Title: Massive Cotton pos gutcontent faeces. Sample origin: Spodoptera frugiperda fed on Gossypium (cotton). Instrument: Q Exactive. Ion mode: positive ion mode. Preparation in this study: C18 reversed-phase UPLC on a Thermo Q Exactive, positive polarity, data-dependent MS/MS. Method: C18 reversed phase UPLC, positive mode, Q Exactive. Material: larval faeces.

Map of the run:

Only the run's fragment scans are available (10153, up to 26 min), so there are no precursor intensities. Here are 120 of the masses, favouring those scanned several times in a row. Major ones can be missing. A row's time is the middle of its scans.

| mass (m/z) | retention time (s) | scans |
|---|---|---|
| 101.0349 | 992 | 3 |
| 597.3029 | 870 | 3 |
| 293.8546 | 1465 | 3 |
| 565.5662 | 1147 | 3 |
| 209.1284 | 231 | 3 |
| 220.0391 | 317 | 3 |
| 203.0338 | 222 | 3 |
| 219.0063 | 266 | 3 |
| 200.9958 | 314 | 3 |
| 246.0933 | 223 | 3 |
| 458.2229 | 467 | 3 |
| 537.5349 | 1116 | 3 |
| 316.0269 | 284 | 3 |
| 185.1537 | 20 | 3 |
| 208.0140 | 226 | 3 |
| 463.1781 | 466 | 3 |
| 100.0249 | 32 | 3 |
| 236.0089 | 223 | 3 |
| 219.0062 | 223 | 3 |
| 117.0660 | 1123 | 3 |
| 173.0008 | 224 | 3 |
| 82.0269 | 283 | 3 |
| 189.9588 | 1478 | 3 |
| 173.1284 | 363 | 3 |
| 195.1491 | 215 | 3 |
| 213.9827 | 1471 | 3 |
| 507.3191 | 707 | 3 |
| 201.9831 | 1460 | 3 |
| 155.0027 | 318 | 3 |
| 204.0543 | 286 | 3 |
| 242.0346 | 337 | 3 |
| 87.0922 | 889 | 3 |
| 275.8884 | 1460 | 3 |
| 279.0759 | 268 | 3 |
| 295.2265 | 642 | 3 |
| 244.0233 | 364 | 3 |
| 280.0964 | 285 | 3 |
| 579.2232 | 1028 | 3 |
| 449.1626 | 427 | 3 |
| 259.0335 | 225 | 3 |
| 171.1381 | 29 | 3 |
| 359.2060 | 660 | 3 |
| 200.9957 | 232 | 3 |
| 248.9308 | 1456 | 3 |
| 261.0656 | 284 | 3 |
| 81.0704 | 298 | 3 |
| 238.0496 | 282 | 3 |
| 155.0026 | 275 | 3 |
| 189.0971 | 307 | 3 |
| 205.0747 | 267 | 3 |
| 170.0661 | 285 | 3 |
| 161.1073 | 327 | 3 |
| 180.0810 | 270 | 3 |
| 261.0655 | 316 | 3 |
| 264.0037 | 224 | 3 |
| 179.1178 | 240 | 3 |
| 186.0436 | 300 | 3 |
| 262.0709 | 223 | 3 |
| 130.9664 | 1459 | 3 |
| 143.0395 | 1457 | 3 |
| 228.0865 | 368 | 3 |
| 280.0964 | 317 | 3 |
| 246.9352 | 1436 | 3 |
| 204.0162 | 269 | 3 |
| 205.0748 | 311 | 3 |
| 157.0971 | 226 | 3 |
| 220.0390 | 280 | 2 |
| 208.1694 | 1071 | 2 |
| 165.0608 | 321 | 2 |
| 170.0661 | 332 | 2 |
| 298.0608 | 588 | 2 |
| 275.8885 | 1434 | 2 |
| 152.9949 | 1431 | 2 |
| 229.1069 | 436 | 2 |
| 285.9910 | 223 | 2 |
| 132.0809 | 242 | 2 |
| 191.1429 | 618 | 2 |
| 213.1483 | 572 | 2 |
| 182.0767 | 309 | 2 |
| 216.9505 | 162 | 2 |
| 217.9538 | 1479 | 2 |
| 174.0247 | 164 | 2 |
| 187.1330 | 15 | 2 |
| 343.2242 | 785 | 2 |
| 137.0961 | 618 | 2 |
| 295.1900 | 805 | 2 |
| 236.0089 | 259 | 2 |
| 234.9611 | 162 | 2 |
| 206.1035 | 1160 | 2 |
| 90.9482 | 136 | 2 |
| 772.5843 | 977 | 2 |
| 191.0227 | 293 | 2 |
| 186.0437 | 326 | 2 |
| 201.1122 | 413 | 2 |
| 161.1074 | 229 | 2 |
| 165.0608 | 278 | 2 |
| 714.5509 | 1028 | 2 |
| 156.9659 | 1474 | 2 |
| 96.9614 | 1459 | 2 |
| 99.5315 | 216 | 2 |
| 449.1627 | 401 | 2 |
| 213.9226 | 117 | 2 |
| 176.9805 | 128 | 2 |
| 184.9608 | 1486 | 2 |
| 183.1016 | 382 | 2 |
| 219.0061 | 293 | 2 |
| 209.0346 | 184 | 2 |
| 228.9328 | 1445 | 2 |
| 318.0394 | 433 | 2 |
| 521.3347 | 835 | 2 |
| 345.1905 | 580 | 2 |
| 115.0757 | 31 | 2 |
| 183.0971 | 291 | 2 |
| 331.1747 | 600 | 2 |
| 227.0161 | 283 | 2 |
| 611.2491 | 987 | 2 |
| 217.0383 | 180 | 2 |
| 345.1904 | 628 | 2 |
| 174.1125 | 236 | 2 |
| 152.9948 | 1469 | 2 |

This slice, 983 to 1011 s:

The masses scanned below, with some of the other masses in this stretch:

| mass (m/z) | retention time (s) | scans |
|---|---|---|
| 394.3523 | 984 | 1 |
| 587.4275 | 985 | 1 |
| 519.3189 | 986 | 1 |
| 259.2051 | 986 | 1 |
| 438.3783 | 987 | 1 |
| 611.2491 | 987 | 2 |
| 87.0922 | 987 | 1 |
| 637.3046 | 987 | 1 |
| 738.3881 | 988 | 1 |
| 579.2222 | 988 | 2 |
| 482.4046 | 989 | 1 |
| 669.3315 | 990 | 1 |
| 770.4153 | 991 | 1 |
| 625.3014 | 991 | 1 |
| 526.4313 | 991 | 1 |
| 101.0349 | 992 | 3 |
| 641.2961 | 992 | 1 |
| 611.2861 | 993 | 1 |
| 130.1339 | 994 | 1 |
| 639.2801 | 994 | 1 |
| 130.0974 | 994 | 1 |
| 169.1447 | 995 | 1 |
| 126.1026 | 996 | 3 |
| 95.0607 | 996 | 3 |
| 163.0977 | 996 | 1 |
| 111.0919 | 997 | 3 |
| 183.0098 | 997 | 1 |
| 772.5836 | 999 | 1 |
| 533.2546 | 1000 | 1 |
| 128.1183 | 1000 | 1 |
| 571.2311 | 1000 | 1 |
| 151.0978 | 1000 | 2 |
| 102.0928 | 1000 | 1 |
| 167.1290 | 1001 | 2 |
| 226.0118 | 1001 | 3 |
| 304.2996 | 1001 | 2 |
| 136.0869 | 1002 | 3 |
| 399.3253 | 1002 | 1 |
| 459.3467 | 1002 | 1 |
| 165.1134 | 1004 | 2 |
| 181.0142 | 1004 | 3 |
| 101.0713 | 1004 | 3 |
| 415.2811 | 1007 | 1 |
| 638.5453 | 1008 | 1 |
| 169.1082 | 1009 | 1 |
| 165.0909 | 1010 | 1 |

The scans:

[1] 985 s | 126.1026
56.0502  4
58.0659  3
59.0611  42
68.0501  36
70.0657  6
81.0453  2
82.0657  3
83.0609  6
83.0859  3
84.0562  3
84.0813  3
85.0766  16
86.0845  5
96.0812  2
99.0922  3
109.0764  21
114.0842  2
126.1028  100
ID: The ion is C6H12N3+.
Annotated peaks: 56.0502: C3H6N+ loss of C3H6N2; 58.0659: C3H8N+ loss of C3H4N2; 59.0611: C2H7N2+ loss of C4H5N; 68.0501: C4H6N+ loss of C2H6N2; 70.0657: C4H8N+ loss of C2H4N2; 81.0453: C4H5N2+ loss of C2H7N; 82.0657: C5H8N+ loss of CH4N2; 83.0609: C4H7N2+ loss of C2H5N; 84.0562: C3H6N3+ loss of C3H6; 84.0813: C5H10N+ loss of CH2N2; 85.0766: C4H9N2+ loss of C2H3N; 99.0922: C5H11N2+ loss of HCN; 109.0764: C6H9N2+ loss of NH3; 126.1028: C6H12N3+ (precursor)

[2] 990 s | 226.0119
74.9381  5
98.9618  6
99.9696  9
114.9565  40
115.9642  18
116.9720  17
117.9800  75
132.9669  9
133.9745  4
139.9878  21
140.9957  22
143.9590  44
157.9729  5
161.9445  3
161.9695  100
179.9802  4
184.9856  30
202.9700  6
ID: Reads as inorganic or metal-containing ion.

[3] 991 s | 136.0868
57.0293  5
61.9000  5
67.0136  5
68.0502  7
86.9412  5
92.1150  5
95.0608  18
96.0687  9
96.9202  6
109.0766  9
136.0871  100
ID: The ion is C7H10N3+.
Annotated peaks: 68.0502: C4H6N+ loss of C3H4N2; 95.0608: C5H7N2+ loss of C2H3N; 109.0766: C6H9N2+ loss of HCN; 136.0871: C7H10N3+ (precursor)

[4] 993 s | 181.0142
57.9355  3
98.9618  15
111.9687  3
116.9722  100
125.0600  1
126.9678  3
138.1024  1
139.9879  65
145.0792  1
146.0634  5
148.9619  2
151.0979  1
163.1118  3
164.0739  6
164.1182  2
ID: Reads as inorganic or metal-containing ion.

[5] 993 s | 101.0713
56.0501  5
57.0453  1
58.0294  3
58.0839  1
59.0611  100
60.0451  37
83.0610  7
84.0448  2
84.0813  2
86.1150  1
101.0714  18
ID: The ion is C4H9N2O+.
Annotated peaks: 56.0501: C3H6N+ loss of CH3NO; 59.0611: C2H7N2+ loss of C2H2O; 60.0451: C2H6NO+ loss of C2H3N; 83.0610: C4H7N2+ loss of H2O; 101.0714: C4H9N2O+ (precursor)

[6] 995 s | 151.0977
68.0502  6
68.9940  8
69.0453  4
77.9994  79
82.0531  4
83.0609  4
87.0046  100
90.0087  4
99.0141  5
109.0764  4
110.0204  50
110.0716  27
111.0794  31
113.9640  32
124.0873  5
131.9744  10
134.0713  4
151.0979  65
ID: Ion formula probably C7H11N4+. A better scan would help confirm this. Some main peaks are unassigned, so the spectrum may be mixed.

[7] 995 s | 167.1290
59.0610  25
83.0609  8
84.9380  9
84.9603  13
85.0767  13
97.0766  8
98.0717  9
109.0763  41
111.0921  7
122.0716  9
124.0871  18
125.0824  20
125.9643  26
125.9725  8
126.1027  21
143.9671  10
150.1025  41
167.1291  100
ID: The ion is C8H15N4+.
Annotated peaks: 59.0610: C2H7N2+ loss of C6H8N2; 83.0609: C4H7N2+ loss of C4H8N2; 85.0767: C4H9N2+ loss of C4H6N2; 97.0766: C5H9N2+ loss of C3H6N2; 98.0717: C4H8N3+ loss of C4H7N; 109.0763: C6H9N2+ loss of C2H6N2; 111.0921: C6H11N2+ loss of C2H4N2; 122.0716: C6H8N3+ loss of C2H7N; 124.0871: C6H10N3+ loss of C2H5N; 125.0824: C5H9N4+ loss of C3H6; 126.1027: C6H12N3+ loss of C2H3N; 150.1025: C8H12N3+ loss of NH3; 167.1291: C8H15N4+ (precursor)

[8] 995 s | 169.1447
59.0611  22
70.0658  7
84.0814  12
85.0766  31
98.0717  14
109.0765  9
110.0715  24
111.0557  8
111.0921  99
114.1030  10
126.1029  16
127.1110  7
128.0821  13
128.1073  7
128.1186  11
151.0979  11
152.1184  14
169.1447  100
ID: The ion is C8H17N4+.
Annotated peaks: 59.0611: C2H7N2+ loss of C6H10N2; 70.0658: C4H8N+ loss of C4H9N3; 84.0814: C5H10N+ loss of C3H7N3; 85.0766: C4H9N2+ loss of C4H8N2; 98.0717: C4H8N3+ loss of C4H9N; 109.0765: C6H9N2+ loss of C2H8N2; 110.0715: C5H8N3+ loss of C3H9N; 111.0921: C6H11N2+ loss of C2H6N2; 114.1030: C5H12N3+ loss of C3H5N; 126.1029: C6H12N3+ loss of C2H5N; 128.1186: C6H14N3+ loss of C2H3N; 152.1184: C8H14N3+ loss of NH3; 169.1447: C8H17N4+ (precursor)

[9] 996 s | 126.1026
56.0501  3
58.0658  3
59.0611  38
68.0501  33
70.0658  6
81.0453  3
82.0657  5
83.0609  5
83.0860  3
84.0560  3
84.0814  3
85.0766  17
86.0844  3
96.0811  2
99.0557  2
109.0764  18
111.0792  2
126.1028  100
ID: The ion is C6H12N3+.
Annotated peaks: 56.0501: C3H6N+ loss of C3H6N2; 58.0658: C3H8N+ loss of C3H4N2; 59.0611: C2H7N2+ loss of C4H5N; 68.0501: C4H6N+ loss of C2H6N2; 70.0658: C4H8N+ loss of C2H4N2; 81.0453: C4H5N2+ loss of C2H7N; 82.0657: C5H8N+ loss of CH4N2; 83.0609: C4H7N2+ loss of C2H5N; 84.0560: C3H6N3+ loss of C3H6; 84.0814: C5H10N+ loss of CH2N2; 85.0766: C4H9N2+ loss of C2H3N; 109.0764: C6H9N2+ loss of NH3; 126.1028: C6H12N3+ (precursor)

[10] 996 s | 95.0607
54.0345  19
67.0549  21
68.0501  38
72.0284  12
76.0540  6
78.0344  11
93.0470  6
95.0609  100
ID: The ion is C5H7N2+.
Annotated peaks: 54.0345: C3H4N+ loss of C2H3N; 68.0501: C4H6N+ loss of HCN; 78.0344: C5H4N+ loss of NH3; 95.0609: C5H7N2+ (precursor)

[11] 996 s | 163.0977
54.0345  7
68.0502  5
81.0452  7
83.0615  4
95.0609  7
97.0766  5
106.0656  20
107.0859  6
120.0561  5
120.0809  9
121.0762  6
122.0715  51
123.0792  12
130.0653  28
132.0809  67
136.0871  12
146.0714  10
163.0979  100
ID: The ion is C8H11N4+.
Annotated peaks: 54.0345: C3H4N+ loss of C5H7N3; 68.0502: C4H6N+ loss of C4H5N3; 81.0452: C4H5N2+ loss of C4H6N2; 83.0615: C4H7N2+ loss of C4H4N2; 95.0609: C5H7N2+ loss of C3H4N2; 97.0766: C5H9N2+ loss of C3H2N2; 106.0656: C7H8N+ loss of CH3N3; 120.0561: C6H6N3+ loss of C2H5N; 121.0762: C7H9N2+ loss of CH2N2; 122.0715: C6H8N3+ loss of C2H3N; 123.0792: C6H9N3+•; 136.0871: C7H10N3+ loss of HCN; 146.0714: C8H8N3+ loss of NH3; 163.0979: C8H11N4+ (precursor)

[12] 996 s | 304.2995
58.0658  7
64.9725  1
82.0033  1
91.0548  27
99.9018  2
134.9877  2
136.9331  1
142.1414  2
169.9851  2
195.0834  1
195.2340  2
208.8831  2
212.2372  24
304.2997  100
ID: [M]+ of C21H38N: Benzododecinium, CCCCCCCCCCCC[N+](C)(C)Cc1ccccc1, or an isomer much like it.
Annotated peaks: 58.0658: C3H8N+; 91.0548: C7H7+; 212.2372: C14H30N+ loss of C7H8; 304.2997: C21H38N+ (precursor)

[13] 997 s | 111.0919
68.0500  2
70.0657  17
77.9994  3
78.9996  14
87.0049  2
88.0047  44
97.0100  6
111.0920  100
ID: The ion is C6H11N2+. A better scan would help confirm this.

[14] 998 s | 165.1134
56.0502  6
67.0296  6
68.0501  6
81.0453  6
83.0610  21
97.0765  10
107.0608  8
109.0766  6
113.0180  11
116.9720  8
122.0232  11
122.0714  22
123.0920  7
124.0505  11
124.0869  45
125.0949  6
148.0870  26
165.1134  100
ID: The ion is C8H13N4+.
Annotated peaks: 56.0502: C3H6N+ loss of C5H7N3; 67.0296: C3H3N2+ loss of C5H10N2; 68.0501: C4H6N+ loss of C4H7N3; 81.0453: C4H5N2+ loss of C4H8N2; 83.0610: C4H7N2+ loss of C4H6N2; 97.0765: C5H9N2+ loss of C3H4N2; 107.0608: C6H7N2+ loss of C2H6N2; 109.0766: C6H9N2+ loss of C2H4N2; 122.0714: C6H8N3+ loss of C2H5N; 123.0920: C7H11N2+ loss of CH2N2; 124.0869: C6H10N3+ loss of C2H3N; 148.0870: C8H10N3+ loss of NH3; 165.1134: C8H13N4+ (precursor)

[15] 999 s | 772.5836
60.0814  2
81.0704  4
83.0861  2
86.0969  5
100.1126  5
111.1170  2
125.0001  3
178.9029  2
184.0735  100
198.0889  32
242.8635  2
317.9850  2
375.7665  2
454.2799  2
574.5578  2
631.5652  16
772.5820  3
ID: The ion is C43H83NO8P+.
Annotated peaks: 81.0704: C6H9+; 86.0969: C5H12N+; 100.1126: C6H14N+; 184.0735: C5H15NO4P+; 198.0889: C6H17NO4P+; 772.5820: C43H83NO8P+ (precursor)

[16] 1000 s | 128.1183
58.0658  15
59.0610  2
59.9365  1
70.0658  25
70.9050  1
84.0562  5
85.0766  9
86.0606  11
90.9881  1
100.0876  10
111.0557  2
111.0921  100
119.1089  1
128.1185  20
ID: The ion is C6H14N3+.
Annotated peaks: 58.0658: C3H8N+ loss of C3H6N2; 70.0658: C4H8N+ loss of C2H6N2; 84.0562: C3H6N3+ loss of C3H8; 85.0766: C4H9N2+ loss of C2H5N; 100.0876: C4H10N3+ loss of C2H4; 111.0921: C6H11N2+ loss of NH3; 128.1185: C6H14N3+ (precursor)
Candidates for C6H13N3 [M+H]+, with the chance of each: (2-methyl-1,4,5,6-tetrahydropyrimidin-6-yl)methanamine, CC1=NCCC(CN)N1 0.12; 3-(3-aminopropylamino)propanenitrile, N#CCCNCCCN 0.06; not listed 0.82

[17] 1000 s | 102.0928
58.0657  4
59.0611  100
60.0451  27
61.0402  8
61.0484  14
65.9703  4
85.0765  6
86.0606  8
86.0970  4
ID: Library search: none. No confident formula. Losses from the precursor: C3H6 to 60.0451. Fragments with one fitting formula: 86.0606 C4H8NO+, 60.0451 C2H6NO+.

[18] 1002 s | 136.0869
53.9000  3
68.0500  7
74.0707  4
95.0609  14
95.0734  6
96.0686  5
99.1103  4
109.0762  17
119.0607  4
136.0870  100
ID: The ion is C7H10N3+.
Annotated peaks: 68.0500: C4H6N+ loss of C3H4N2; 95.0609: C5H7N2+ loss of C2H3N; 109.0762: C6H9N2+ loss of HCN; 119.0607: C7H7N2+ loss of NH3; 136.0870: C7H10N3+ (precursor)

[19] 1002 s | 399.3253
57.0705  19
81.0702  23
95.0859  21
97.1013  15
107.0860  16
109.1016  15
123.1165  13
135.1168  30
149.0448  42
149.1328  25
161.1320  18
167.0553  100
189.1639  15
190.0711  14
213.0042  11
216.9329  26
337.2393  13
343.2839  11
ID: Ion formula probably C27H43O2+.

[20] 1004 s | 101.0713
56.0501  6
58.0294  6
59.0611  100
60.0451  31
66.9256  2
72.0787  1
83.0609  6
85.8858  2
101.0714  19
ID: The ion is C4H9N2O+.
Annotated peaks: 56.0501: C3H6N+ loss of CH3NO; 58.0294: C2H4NO+ loss of C2H5N; 59.0611: C2H7N2+ loss of C2H2O; 60.0451: C2H6NO+ loss of C2H3N; 83.0609: C4H7N2+ loss of H2O; 101.0714: C4H9N2O+ (precursor)

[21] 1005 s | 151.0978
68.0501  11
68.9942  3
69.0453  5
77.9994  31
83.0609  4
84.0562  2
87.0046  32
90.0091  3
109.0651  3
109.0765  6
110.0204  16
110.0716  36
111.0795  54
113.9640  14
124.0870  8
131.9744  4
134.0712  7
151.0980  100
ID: The ion is C7H11N4+.
Annotated peaks: 68.0501: C4H6N+ loss of C3H5N3; 69.0453: C3H5N2+ loss of C4H6N2; 83.0609: C4H7N2+ loss of C3H4N2; 84.0562: C3H6N3+ loss of C4H5N; 109.0765: C6H9N2+ loss of CH2N2; 110.0716: C5H8N3+ loss of C2H3N; 124.0870: C6H10N3+ loss of HCN; 134.0712: C7H8N3+ loss of NH3; 151.0980: C7H11N4+ (precursor)

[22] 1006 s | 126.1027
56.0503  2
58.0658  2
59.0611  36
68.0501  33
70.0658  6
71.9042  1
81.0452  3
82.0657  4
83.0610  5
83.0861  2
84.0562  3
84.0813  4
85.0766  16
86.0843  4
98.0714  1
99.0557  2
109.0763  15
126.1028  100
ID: The ion is C6H12N3+.
Annotated peaks: 56.0503: C3H6N+ loss of C3H6N2; 58.0658: C3H8N+ loss of C3H4N2; 59.0611: C2H7N2+ loss of C4H5N; 68.0501: C4H6N+ loss of C2H6N2; 70.0658: C4H8N+ loss of C2H4N2; 81.0452: C4H5N2+ loss of C2H7N; 82.0657: C5H8N+ loss of CH4N2; 83.0610: C4H7N2+ loss of C2H5N; 84.0562: C3H6N3+ loss of C3H6; 84.0813: C5H10N+ loss of CH2N2; 85.0766: C4H9N2+ loss of C2H3N; 109.0763: C6H9N2+ loss of NH3; 126.1028: C6H12N3+ (precursor)

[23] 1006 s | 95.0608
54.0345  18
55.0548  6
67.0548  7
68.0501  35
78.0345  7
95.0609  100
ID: The ion is C5H7N2+.
Annotated peaks: 54.0345: C3H4N+ loss of C2H3N; 55.0548: C4H7+ loss of CN2; 68.0501: C4H6N+ loss of HCN; 78.0345: C5H4N+ loss of NH3; 95.0609: C5H7N2+ (precursor)

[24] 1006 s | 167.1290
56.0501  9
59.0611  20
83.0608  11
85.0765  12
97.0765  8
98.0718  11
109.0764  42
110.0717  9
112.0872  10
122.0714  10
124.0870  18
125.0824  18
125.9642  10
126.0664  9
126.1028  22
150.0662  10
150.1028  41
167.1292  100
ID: The ion is C8H15N4+.
Annotated peaks: 56.0501: C3H6N+ loss of C5H9N3; 59.0611: C2H7N2+ loss of C6H8N2; 83.0608: C4H7N2+ loss of C4H8N2; 85.0765: C4H9N2+ loss of C4H6N2; 97.0765: C5H9N2+ loss of C3H6N2; 98.0718: C4H8N3+ loss of C4H7N; 109.0764: C6H9N2+ loss of C2H6N2; 110.0717: C5H8N3+ loss of C3H7N; 112.0872: C5H10N3+ loss of C3H5N; 122.0714: C6H8N3+ loss of C2H7N; 124.0870: C6H10N3+ loss of C2H5N; 125.0824: C5H9N4+ loss of C3H6; 126.1028: C6H12N3+ loss of C2H3N; 150.1028: C8H12N3+ loss of NH3; 167.1292: C8H15N4+ (precursor)

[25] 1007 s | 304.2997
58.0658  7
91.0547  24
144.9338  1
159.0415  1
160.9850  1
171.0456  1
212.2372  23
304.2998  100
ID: The ion is C21H38N+.
Annotated peaks: 58.0658: C3H8N+; 91.0547: C7H7+; 212.2372: C14H30N+ loss of C7H8; 304.2998: C21H38N+ (precursor)

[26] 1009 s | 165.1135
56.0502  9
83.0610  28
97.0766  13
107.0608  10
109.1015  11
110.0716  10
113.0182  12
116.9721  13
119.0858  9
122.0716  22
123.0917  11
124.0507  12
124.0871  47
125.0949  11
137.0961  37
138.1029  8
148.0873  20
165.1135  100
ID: The ion is C8H13N4+.
Annotated peaks: 56.0502: C3H6N+ loss of C5H7N3; 83.0610: C4H7N2+ loss of C4H6N2; 97.0766: C5H9N2+ loss of C3H4N2; 107.0608: C6H7N2+ loss of C2H6N2; 110.0716: C5H8N3+ loss of C3H5N; 122.0716: C6H8N3+ loss of C2H5N; 123.0917: C7H11N2+ loss of CH2N2; 124.0871: C6H10N3+ loss of C2H3N; 137.0961: C7H11N3+•; 138.1029: C7H12N3+ loss of HCN; 148.0873: C8H10N3+ loss of NH3; 165.1135: C8H13N4+ (precursor)

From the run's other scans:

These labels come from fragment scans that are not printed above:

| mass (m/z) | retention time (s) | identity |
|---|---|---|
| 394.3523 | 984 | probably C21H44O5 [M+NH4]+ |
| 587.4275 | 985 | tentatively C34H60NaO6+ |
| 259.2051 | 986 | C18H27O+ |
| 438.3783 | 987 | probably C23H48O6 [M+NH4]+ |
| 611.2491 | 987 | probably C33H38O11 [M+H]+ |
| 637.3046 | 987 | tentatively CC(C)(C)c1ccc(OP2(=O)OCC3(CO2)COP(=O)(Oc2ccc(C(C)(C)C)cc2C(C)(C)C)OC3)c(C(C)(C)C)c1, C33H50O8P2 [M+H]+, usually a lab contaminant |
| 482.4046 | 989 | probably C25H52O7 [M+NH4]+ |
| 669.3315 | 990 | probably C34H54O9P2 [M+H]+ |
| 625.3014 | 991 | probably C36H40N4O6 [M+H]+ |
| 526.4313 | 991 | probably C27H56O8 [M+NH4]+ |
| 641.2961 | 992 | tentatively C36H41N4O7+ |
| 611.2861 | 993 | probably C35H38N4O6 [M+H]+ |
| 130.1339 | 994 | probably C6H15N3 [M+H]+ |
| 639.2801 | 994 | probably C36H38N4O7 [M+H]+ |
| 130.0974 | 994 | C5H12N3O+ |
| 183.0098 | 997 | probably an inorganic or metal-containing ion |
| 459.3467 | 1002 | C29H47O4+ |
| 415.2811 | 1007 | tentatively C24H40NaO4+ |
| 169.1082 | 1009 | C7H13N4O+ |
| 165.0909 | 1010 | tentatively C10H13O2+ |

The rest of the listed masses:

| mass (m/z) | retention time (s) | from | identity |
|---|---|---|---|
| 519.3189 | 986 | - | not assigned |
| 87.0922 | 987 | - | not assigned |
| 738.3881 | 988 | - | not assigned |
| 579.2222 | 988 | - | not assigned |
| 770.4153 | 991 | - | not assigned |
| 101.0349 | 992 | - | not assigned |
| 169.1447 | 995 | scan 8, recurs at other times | C8H17N4+ (perhaps background, or a peak's tail) |
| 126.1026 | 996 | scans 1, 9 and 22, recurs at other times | C6H12N3+ (perhaps background, or a peak's tail) |
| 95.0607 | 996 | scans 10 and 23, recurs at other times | C5H7N2+ (perhaps background, or a peak's tail) |
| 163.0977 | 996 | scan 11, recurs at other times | C8H11N4+ (perhaps background, or a peak's tail) |
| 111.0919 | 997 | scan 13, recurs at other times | probably C6H11N2+ (perhaps background, or a peak's tail) |
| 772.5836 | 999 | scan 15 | C43H83NO8P+ |
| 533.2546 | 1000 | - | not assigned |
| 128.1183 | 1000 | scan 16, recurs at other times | C6H14N3+ (perhaps background, or a peak's tail) |
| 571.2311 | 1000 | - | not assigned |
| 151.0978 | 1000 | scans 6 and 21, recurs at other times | tentatively C7H11N4+ (the spectrum may be mixed) (perhaps background, or a peak's tail) |
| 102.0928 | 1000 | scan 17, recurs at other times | not assigned (perhaps background, or a peak's tail) |
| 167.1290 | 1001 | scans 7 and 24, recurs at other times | C8H15N4+ (perhaps background, or a peak's tail) |
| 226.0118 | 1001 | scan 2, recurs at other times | probably an inorganic or metal-containing ion (perhaps background, or a peak's tail) |
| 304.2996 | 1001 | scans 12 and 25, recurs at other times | Benzododecinium or an isomer, C21H38N [M]+, usually a lab contaminant (perhaps background, or a peak's tail) |
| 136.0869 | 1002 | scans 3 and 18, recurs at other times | C7H10N3+ (perhaps background, or a peak's tail) |
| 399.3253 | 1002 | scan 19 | tentatively C27H43O2+ |
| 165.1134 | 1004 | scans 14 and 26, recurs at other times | C8H13N4+ (perhaps background, or a peak's tail) |
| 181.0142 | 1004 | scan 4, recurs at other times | probably an inorganic or metal-containing ion (perhaps background, or a peak's tail) |
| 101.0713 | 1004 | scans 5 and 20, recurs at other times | C4H9N2O+ (perhaps background, or a peak's tail) |
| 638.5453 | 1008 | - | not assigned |